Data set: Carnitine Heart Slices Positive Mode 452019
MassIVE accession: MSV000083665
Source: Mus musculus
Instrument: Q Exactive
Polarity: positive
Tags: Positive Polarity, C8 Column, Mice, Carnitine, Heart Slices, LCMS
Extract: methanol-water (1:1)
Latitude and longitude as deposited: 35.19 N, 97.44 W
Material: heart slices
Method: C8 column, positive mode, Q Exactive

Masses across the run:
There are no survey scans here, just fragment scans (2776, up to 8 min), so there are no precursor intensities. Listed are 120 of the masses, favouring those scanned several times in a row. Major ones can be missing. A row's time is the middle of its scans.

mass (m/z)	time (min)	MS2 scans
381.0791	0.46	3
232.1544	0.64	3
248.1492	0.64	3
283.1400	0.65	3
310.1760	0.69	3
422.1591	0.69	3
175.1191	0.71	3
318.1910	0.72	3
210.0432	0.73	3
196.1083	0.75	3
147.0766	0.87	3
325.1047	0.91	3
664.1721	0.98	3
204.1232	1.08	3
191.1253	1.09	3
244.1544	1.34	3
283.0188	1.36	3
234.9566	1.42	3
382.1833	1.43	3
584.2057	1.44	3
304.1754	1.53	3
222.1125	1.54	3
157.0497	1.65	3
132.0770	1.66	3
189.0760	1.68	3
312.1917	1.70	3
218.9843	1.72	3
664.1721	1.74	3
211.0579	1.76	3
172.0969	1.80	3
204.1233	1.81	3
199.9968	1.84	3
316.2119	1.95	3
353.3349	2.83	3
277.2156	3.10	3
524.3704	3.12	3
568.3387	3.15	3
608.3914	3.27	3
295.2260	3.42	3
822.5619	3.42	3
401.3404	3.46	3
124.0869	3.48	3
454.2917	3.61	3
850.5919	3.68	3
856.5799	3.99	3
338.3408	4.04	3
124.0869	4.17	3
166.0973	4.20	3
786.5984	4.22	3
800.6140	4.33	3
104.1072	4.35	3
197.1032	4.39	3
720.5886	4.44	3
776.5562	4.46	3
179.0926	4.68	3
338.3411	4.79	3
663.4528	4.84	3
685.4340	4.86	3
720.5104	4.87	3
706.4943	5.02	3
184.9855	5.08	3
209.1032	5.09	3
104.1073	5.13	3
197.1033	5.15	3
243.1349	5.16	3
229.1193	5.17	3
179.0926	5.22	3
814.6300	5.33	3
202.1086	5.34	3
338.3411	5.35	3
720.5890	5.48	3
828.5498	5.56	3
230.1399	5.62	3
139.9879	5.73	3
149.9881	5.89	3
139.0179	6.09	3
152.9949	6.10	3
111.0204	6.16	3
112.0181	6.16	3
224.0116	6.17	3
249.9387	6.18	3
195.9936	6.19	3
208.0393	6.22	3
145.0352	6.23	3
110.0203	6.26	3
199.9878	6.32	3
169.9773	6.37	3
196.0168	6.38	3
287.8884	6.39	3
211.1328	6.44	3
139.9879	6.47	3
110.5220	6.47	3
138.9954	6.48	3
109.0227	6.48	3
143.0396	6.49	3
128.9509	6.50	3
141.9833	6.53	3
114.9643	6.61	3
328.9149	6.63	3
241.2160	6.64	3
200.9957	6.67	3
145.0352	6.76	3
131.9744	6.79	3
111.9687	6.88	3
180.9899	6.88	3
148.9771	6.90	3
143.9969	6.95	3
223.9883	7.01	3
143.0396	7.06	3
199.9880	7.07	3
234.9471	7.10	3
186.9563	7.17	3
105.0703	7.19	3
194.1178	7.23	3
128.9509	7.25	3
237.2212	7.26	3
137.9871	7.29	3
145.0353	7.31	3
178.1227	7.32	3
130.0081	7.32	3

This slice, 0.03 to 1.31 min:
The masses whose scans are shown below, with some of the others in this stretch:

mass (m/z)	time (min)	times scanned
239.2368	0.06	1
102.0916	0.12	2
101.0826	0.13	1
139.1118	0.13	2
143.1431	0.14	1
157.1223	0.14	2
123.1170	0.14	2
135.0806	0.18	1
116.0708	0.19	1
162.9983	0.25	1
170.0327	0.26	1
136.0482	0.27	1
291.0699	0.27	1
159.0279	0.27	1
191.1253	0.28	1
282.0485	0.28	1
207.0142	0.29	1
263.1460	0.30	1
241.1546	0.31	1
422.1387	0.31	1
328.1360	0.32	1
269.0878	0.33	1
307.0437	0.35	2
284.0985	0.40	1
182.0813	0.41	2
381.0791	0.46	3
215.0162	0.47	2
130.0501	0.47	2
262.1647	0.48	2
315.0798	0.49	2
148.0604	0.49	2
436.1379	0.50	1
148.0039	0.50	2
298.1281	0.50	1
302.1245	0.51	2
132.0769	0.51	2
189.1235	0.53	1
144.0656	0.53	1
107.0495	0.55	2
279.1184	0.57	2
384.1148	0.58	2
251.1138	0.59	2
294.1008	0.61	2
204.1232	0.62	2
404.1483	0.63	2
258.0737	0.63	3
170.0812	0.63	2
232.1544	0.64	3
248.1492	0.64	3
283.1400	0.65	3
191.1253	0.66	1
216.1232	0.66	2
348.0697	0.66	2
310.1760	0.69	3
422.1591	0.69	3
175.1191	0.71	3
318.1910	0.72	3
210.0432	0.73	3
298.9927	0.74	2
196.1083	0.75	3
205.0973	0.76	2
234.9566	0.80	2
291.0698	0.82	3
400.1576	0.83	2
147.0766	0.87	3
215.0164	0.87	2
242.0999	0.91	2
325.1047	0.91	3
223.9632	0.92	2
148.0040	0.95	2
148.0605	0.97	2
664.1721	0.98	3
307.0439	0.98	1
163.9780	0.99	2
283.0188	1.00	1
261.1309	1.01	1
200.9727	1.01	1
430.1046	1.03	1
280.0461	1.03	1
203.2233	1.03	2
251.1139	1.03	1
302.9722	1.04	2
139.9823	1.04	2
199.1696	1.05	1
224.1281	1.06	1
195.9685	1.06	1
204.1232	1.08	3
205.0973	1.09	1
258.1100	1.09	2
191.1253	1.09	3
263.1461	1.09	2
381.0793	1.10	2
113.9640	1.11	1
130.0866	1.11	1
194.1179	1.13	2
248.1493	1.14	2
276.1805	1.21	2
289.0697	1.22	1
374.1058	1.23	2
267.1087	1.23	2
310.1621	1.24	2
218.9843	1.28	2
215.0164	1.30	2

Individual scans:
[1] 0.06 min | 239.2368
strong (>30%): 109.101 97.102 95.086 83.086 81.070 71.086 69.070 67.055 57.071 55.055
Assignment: Level 3: related to the [M+H-H2O]+ ion of stearic acid, CCCCCCCCCCCCCCCCCC(=O)O, with -C2H4 (-28.0313 Da). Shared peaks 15, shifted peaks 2. That gives C16H31O+. The link is tentative.
Peak formulas, by exact mass:
  55.055 = C4H7+
  57.071 = C4H9+
  67.055 = C5H7+
  69.070 = C5H9+
  71.086 = C5H11+
  81.070 = C6H9+
  83.086 = C6H11+
  95.086 = C7H11+
  97.102 = C7H13+
  109.101 = C8H13+

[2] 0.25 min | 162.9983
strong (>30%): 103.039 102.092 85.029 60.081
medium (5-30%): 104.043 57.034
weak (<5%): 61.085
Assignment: Likely inorganic or metal-containing ion. This scan alone may not settle the call. Estimated probability 0.63.

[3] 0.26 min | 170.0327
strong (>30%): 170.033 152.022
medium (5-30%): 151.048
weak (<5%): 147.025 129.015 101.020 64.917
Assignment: Tentatively Creatine, CN(CC(=O)O)C(=N)N (C4H9N3O2, [M+K]+). This ion alone may not settle the call. Estimated probability 0.60.
Peak formulas, by exact mass:
  152.022 = C4H7KN3O+ (loss of H2O)
  170.033 = precursor

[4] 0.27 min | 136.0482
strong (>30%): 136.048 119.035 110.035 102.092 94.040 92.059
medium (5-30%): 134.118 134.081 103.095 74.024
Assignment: Neutral losses: CO2 to 92.059. Low-mass fragments fit 94.040 C4H4N3+, 74.024 C2H4NO2+.

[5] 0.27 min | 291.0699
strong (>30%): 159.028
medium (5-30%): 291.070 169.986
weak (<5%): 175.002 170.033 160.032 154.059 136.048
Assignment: Likely Inosine, O=c1nc[nH]c2c1ncn2C1OC(CO)C(O)C1O (C10H12N4O5, [M+Na]+). Estimated probability 0.74. Class: Purine nucleosides.
Peak formulas, by exact mass:
  159.028 = C5H4N4NaO+
  170.033 = C7H5N3NaO+
  291.070 = precursor
Possible structures for C10H12N4O5 [M+Na]+ (probability):
  Inosine, O=c1nc[nH]c2c1ncn2C1OC(CO)C(O)C1O 74%
  Allopurinol riboside, OCC1OC(n2ncc3c(O)ncnc32)C(O)C1O 4%
  none of these 22%

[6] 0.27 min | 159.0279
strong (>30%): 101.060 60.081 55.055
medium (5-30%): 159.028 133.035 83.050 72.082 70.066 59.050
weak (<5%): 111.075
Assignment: Low-mass fragments fit 83.050 C5H7O+, 59.050 C3H7O+, 55.055 C4H7+.

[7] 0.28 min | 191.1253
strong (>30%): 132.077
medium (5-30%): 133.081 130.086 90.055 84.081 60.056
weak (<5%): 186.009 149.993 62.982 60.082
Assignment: Low-mass fragments fit 84.081 C5H10N+. Commonly read as 84.081 (lysine or pipecolate immonium), though other structures fit.

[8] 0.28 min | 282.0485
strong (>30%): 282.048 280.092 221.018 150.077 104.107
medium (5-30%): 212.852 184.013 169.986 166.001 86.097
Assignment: Unknown.

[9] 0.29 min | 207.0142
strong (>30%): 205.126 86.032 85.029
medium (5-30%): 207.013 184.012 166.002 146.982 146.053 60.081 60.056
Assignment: No annotation.

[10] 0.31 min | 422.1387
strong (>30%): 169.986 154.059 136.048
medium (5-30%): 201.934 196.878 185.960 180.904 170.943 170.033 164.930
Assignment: Unassigned.

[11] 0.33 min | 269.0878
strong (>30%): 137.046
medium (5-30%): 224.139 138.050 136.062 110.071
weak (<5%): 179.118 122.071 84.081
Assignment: Elutes with scan 5, and the two masses fit one molecule, C10H12N4O5, as [M+Na]+ there and [M+H]+ here. Likely Inosine, O=c1nc[nH]c2c1ncn2C1OC(CO)C(O)C1O (C10H12N4O5, [M+H]+). Estimated probability 0.89. Class: Purine nucleosides.
Peak formulas, by exact mass:
  110.071 = C5H8N3+
  136.062 = C4H10NO4+
  137.046 = C5H5N4O+ (*n1cnc2c(=O)nc[nH]c21)
Possible structures for C10H12N4O5 [M+H]+ (probability):
  Inosine, O=c1nc[nH]c2c1ncn2C1OC(CO)C(O)C1O 89%
  none of these 11%

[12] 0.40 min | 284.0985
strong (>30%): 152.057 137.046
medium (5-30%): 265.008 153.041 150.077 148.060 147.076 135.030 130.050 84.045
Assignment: Ion C10H14N5O5+, likely [M+H]+ of C10H13N5O5; structure open. Estimated probability 0.97. Class: Purine nucleosides.
Peak formulas, by exact mass:
  84.045 = C4H6NO+
  130.050 = C5H8NO3+
  147.076 = C5H11N2O3+
  148.060 = C5H10NO4+
  152.057 = C5H6N5O+
  153.041 = C5H5N4O2+
Possible structures for C10H13N5O5 [M+H]+ (probability):
  Guanosine, Nc1nc2c(ncn2C2OC(CO)C(O)C2O)c(=O)[nH]1 12%
  O=c1[nH]c(NC2OCC(O)C(O)C2O)nc2nc[nH]c12 5%
  Crotonoside, Nc1nc(O)nc2c1ncn2C1OC(CO)C(O)C1O 3%
  none of these 80%

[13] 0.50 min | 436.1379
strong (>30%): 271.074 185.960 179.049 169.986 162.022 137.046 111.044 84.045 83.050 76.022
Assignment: Ion C16H26N3O9S+, likely [M+H]+ of C16H25N3O9S; structure open. Estimated probability 0.91. Class: Carboxylic acids and derivatives.
Peak formulas, by exact mass:
  76.022 = C2H6NS+
  83.050 = C5H7O+
  84.045 = C4H6NO+
  111.044 = C6H7O2+
  137.046 = C4H9O5+
  162.022 = C5H8NO3S+
  179.049 = C5H11N2O3S+
  271.074 = C11H15N2O4S+

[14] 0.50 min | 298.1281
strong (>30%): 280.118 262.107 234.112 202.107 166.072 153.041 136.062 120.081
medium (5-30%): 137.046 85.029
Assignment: Ion C14H20NO6+, likely [M+H]+ of C14H19NO6; structure open. Estimated probability 0.92. Class: Carboxylic acids and derivatives.
Peak formulas, by exact mass:
  85.029 = C4H5O2+
  120.081 = C8H10N+
  136.062 = C4H10NO4+
  153.041 = C4H9O6+
  166.072 = C5H12NO5+
  202.107 = C9H16NO4+ (loss of C5H4O2)
  234.112 = C13H16NO3+ (loss of CH2O2 + H2O)
  262.107 = C14H16NO4+ (loss of 2 H2O)
  280.118 = C14H18NO5+ (loss of H2O)
Possible structures for C14H19NO6 [M+H]+ (probability):
  O=C(O)C(Cc1ccccc1)NCC(=O)C(O)C(O)CO 17%
  O=C(O)C(Cc1ccccc1)NCC1(O)OCC(O)C1O 14%
  none of these 69%

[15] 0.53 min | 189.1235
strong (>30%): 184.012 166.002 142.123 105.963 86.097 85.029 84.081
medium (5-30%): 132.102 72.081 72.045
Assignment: Composition C8H17N2O3+; not identified further. Estimated probability 0.95.
Peak formulas, by exact mass:
  72.045 = C3H6NO+
  72.081 = C4H10N+
  84.081 = C5H10N+
  85.029 = C4H5O2+
  86.097 = C5H12N+
  132.102 = C6H14NO2+ (loss of C2H3NO)

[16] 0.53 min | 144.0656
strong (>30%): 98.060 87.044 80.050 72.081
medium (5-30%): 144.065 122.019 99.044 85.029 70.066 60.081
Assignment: Composition C6H10NO3+; not identified further. Estimated probability 0.97.
Peak formulas, by exact mass:
  60.081 = C3H10N+ (loss of C3O3)
  70.066 = C4H8N+ (loss of C2H2O3)
  72.081 = C4H10N+ (loss of C2O3)
  80.050 = C5H6N+ (loss of CH2O2 + H2O)
  85.029 = C4H5O2+ (loss of C2H5NO)
  87.044 = C4H7O2+ (loss of C2H3NO)
  98.060 = C5H8NO+ (loss of CH2O2)
  99.044 = C5H7O2+ (loss of CH3NO)
  144.065 = precursor

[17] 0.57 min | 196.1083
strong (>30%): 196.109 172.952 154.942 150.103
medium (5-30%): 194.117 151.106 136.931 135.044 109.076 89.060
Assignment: Ion C9H14N3O2+, likely [M+H]+ of C9H13N3O2; structure open. Estimated probability 0.75.
Peak formulas, by exact mass:
  109.076 = C6H9N2+ (loss of C3H5NO2)
  135.044 = C8H7O2+ (loss of CH7N3)
  150.103 = C8H12N3+ (loss of CH2O2)
  196.109 = precursor

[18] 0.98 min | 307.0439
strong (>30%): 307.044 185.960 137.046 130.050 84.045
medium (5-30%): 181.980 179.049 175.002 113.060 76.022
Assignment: Neutral losses: C5H8O4 to 175.002. Low-mass fragments fit 130.050 C5H8NO3+, 84.045 C4H6NO+. Commonly read as 84.045 (glutamate or glutamine fragment), though other structures fit.

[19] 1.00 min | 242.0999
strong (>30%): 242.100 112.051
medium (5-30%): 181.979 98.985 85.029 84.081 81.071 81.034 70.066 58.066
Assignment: Likely pantothenic acid, CC(C)(CO)C(O)C(=O)NCCC(=O)O (C9H17NO5, [M+Na]+). This ion alone may not settle the call. Estimated probability 0.80.
Peak formulas, by exact mass:
  58.066 = C3H8N+
  70.066 = C4H8N+
  81.034 = C5H5O+
  81.071 = C6H9+
  84.081 = C5H10N+
  85.029 = C4H5O2+
  242.100 = precursor

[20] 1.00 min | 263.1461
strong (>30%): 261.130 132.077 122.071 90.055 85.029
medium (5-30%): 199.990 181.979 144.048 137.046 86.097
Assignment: Tentatively Creatine, CN(CC(=O)O)C(=N)N (C4H9N3O2, [2M+H]+). This ion alone may not settle the call. Estimated probability 0.61.
Peak formulas, by exact mass:
  85.029 = C4H5O2+
  86.097 = C5H12N+
  90.055 = C3H8NO2+
  122.071 = C6H8N3+
  132.077 = C4H10N3O2+
  137.046 = C5H5N4O+

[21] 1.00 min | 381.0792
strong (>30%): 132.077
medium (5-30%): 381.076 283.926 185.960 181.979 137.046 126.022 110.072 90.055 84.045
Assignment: Low-mass fragments fit 110.072 C5H8N3+, 90.055 C3H8NO2+, 84.045 C4H6NO+. Commonly read as 110.072 (histidine immonium), though other structures fit. Candidate ion formulas, none certain: C14H17N6O3S2+ 0.12.

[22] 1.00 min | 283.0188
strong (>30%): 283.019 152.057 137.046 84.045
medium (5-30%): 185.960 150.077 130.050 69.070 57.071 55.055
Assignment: Low-mass fragments fit 69.070 C5H9+, 57.071 C4H9+, 55.055 C4H7+.

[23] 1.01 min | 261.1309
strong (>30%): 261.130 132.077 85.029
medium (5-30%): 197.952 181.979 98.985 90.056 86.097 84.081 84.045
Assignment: Low-mass fragments fit 90.056 C3H8NO2+, 86.097 C5H12N+, 84.081 C5H10N+, 84.045 C4H6NO+. Commonly read as 86.097 (leucine or isoleucine immonium), 84.081 (lysine or pipecolate immonium), 84.045 (glutamate or glutamine fragment), though other structures fit.

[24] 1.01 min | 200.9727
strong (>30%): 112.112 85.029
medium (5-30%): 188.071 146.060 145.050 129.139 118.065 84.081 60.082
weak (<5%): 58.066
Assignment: Likely inorganic or metal-containing ion. This scan alone may not settle the call. Estimated probability 0.78.

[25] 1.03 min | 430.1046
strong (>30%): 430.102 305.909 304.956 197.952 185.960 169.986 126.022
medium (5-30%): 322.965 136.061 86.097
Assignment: Low-mass fragments fit 86.097 C5H12N+.

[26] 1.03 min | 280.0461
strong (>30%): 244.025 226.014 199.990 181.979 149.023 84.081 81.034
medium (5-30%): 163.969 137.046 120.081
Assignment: Neutral losses: 3 H2O to 226.014. Low-mass fragments fit 81.034 C5H5O+.

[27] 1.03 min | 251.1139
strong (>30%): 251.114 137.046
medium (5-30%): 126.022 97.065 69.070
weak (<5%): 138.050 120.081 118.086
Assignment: Tentative composition C11H15N4O3+. This scan alone may not settle the call. Estimated probability 0.65.
Peak formulas, by exact mass:
  69.070 = C5H9+
  97.065 = C6H9O+
  120.081 = C8H10N+
  137.046 = C5H5N4O+
  251.114 = precursor

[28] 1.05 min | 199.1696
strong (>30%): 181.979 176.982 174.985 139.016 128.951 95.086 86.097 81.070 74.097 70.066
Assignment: Low-mass fragments fit 95.086 C7H11+, 81.070 C6H9+.

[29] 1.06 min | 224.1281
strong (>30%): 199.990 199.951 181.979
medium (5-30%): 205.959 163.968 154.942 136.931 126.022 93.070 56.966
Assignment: Tentative composition C12H18NO3+. The call may need more than this one scan. Some main peaks are unassigned, so the spectrum may be mixed.

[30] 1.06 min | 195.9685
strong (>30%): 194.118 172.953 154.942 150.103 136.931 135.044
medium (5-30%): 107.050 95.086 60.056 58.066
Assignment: Likely metal adduct ion. Estimated probability 0.55.

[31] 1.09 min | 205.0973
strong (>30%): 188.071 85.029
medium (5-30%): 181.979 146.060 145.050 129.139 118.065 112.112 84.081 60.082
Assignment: Likely Tryptophan, NC(Cc1c[nH]c2ccccc12)C(=O)O (C11H12N2O2, [M+H]+). Estimated probability 0.82. Class: Indoles and derivatives.
Peak formulas, by exact mass:
  84.081 = C5H10N+
  85.029 = C4H5O2+
  118.065 = C8H8N+ (*c1c[nH]c2ccccc12)
  146.060 = C9H8NO+ (loss of C2H5NO)
  188.071 = C11H10NO2+ (loss of NH3)
Possible structures for C11H12N2O2 [M+H]+ (probability):
  Tryptophan, NC(Cc1c[nH]c2ccccc12)C(=O)O 82%
  none of these 18%

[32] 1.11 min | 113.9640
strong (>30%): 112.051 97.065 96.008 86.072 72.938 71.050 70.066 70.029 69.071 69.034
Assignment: No annotation.

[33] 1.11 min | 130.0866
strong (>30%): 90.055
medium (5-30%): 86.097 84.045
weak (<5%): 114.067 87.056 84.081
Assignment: Ion C6H12NO2+, likely [M+H]+ of C6H11NO2; structure open. Estimated probability 0.87. Class: Carboxylic acids and derivatives.
Peak formulas, by exact mass:
  84.045 = C4H6NO+ (loss of C2H6O)
  86.097 = C5H12N+ (loss of CO2)
  90.055 = C3H8NO2+ (loss of C3H4)
Possible structures for C6H11NO2 [M+H]+ (probability):
  2-(prop-1-en-2-ylamino)propanoic acid, C=C(C)NC(C)C(=O)O 17%
  none of these 83%

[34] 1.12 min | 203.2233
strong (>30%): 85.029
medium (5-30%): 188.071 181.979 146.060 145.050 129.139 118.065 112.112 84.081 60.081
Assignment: Composition C10H27N4+; not identified further. Some main peaks are unassigned, so the spectrum may be mixed.

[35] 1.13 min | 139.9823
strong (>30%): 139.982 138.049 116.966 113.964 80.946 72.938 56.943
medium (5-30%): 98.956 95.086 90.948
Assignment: Likely inorganic or metal-containing ion. Estimated probability 0.80.

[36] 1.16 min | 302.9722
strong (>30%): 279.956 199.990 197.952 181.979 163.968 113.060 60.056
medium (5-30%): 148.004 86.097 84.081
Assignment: Low-mass fragments fit 86.097 C5H12N+, 84.081 C5H10N+. Commonly read as 86.097 (leucine or isoleucine immonium), 84.081 (lysine or pipecolate immonium), though other structures fit.

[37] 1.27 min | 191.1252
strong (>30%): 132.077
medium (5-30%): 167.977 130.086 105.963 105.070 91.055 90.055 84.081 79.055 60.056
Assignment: Unassigned.

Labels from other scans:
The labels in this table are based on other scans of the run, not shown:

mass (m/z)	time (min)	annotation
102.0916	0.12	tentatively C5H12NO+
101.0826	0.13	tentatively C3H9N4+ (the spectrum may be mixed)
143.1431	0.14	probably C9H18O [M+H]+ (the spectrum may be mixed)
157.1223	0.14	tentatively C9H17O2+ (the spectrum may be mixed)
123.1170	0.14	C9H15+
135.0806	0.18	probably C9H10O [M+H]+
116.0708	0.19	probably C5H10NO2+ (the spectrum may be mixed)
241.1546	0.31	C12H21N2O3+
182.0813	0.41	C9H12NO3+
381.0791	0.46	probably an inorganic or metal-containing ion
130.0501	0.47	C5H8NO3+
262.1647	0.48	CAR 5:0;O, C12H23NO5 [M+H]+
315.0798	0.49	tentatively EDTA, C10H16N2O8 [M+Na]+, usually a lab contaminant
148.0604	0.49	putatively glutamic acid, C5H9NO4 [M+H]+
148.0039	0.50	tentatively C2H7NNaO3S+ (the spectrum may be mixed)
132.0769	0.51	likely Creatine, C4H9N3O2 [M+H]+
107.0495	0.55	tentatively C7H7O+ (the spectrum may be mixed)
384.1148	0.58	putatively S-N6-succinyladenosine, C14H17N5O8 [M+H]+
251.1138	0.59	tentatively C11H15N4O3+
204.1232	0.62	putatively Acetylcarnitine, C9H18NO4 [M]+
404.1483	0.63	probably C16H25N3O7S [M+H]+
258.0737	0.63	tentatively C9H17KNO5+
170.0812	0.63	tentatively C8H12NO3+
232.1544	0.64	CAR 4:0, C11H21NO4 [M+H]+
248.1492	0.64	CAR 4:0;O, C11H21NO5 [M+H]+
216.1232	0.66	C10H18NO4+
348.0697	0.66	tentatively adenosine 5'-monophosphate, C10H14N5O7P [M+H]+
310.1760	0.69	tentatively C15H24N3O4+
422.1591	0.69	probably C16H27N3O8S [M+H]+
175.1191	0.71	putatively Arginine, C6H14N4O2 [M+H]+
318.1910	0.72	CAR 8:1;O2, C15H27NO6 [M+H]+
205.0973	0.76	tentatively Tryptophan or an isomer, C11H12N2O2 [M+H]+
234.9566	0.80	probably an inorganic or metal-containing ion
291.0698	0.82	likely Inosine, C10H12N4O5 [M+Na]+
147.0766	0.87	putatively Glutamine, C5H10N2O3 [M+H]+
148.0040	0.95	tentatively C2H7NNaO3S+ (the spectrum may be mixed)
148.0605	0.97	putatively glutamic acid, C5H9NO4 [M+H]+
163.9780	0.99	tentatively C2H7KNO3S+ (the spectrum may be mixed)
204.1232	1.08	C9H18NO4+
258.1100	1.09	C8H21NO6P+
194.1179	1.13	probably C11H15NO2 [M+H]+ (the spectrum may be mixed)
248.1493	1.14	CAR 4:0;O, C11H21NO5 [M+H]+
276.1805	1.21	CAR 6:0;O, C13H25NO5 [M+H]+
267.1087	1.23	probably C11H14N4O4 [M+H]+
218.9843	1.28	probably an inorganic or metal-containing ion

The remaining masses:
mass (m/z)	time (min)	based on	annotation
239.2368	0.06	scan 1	C16H31O+
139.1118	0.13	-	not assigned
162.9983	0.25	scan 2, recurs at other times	probably an inorganic or metal-containing ion (perhaps background, or a peak's tail)
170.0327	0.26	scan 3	tentatively Creatine, C4H9N3O2 [M+K]+
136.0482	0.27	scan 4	not assigned
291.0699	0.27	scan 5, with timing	probably [M+Na]+ of the molecule that gives 269.0878 (likely Inosine)
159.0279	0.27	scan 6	not assigned
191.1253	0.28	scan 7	not assigned
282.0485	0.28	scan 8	not assigned
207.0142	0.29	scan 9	not assigned
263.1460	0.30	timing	probably [2M+H]+ of the molecule that gives 170.0327 (tentatively Creatine)
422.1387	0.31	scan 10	not assigned
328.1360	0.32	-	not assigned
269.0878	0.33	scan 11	likely Inosine, C10H12N4O5 [M+H]+
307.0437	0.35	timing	probably [M+K]+ of the molecule that gives 269.0878 (likely Inosine)
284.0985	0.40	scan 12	probably C10H13N5O5 [M+H]+
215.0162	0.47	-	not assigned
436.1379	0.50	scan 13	probably C16H25N3O9S [M+H]+
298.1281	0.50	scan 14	probably C14H19NO6 [M+H]+
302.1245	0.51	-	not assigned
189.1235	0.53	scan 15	C8H17N2O3+
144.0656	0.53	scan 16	C6H10NO3+
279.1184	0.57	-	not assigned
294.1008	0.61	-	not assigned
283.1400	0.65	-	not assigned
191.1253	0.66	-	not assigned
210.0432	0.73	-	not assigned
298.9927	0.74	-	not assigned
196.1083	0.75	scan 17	probably C9H13N3O2 [M+H]+
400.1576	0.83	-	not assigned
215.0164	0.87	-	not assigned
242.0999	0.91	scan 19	likely pantothenic acid, C9H17NO5 [M+Na]+
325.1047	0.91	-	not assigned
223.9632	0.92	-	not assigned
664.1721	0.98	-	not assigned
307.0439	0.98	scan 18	not assigned
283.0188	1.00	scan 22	not assigned
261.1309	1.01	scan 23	not assigned
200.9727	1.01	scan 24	probably an inorganic or metal-containing ion
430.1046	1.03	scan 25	not assigned
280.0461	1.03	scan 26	not assigned
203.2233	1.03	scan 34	probably C10H27N4+ (the spectrum may be mixed)
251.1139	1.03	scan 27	tentatively C11H15N4O3+
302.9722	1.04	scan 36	not assigned
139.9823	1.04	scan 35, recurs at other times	probably an inorganic or metal-containing ion (perhaps background, or a peak's tail)
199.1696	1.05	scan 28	not assigned
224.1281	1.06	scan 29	tentatively C12H18NO3+ (the spectrum may be mixed)
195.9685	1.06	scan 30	probably a metal adduct ion
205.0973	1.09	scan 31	likely Tryptophan, C11H12N2O2 [M+H]+
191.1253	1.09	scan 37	not assigned
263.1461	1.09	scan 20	tentatively Creatine, C4H9N3O2 [2M+H]+
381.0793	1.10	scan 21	not assigned
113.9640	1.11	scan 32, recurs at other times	not assigned (perhaps background, or a peak's tail)
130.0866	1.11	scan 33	probably C6H11NO2 [M+H]+
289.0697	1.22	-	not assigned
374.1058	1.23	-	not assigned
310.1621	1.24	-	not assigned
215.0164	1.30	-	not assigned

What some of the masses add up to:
- At 0.26 min, 2 masses probably come from one molecule, tentatively Creatine (C4H9N3O2): 170.0327 [M+K]+ and 263.1460 [2M+H]+.
- At 0.33 min, 3 masses probably come from one molecule, likely Inosine (C10H12N4O5): 269.0878 [M+H]+, 291.0699 [M+Na]+ and 307.0437 [M+K]+.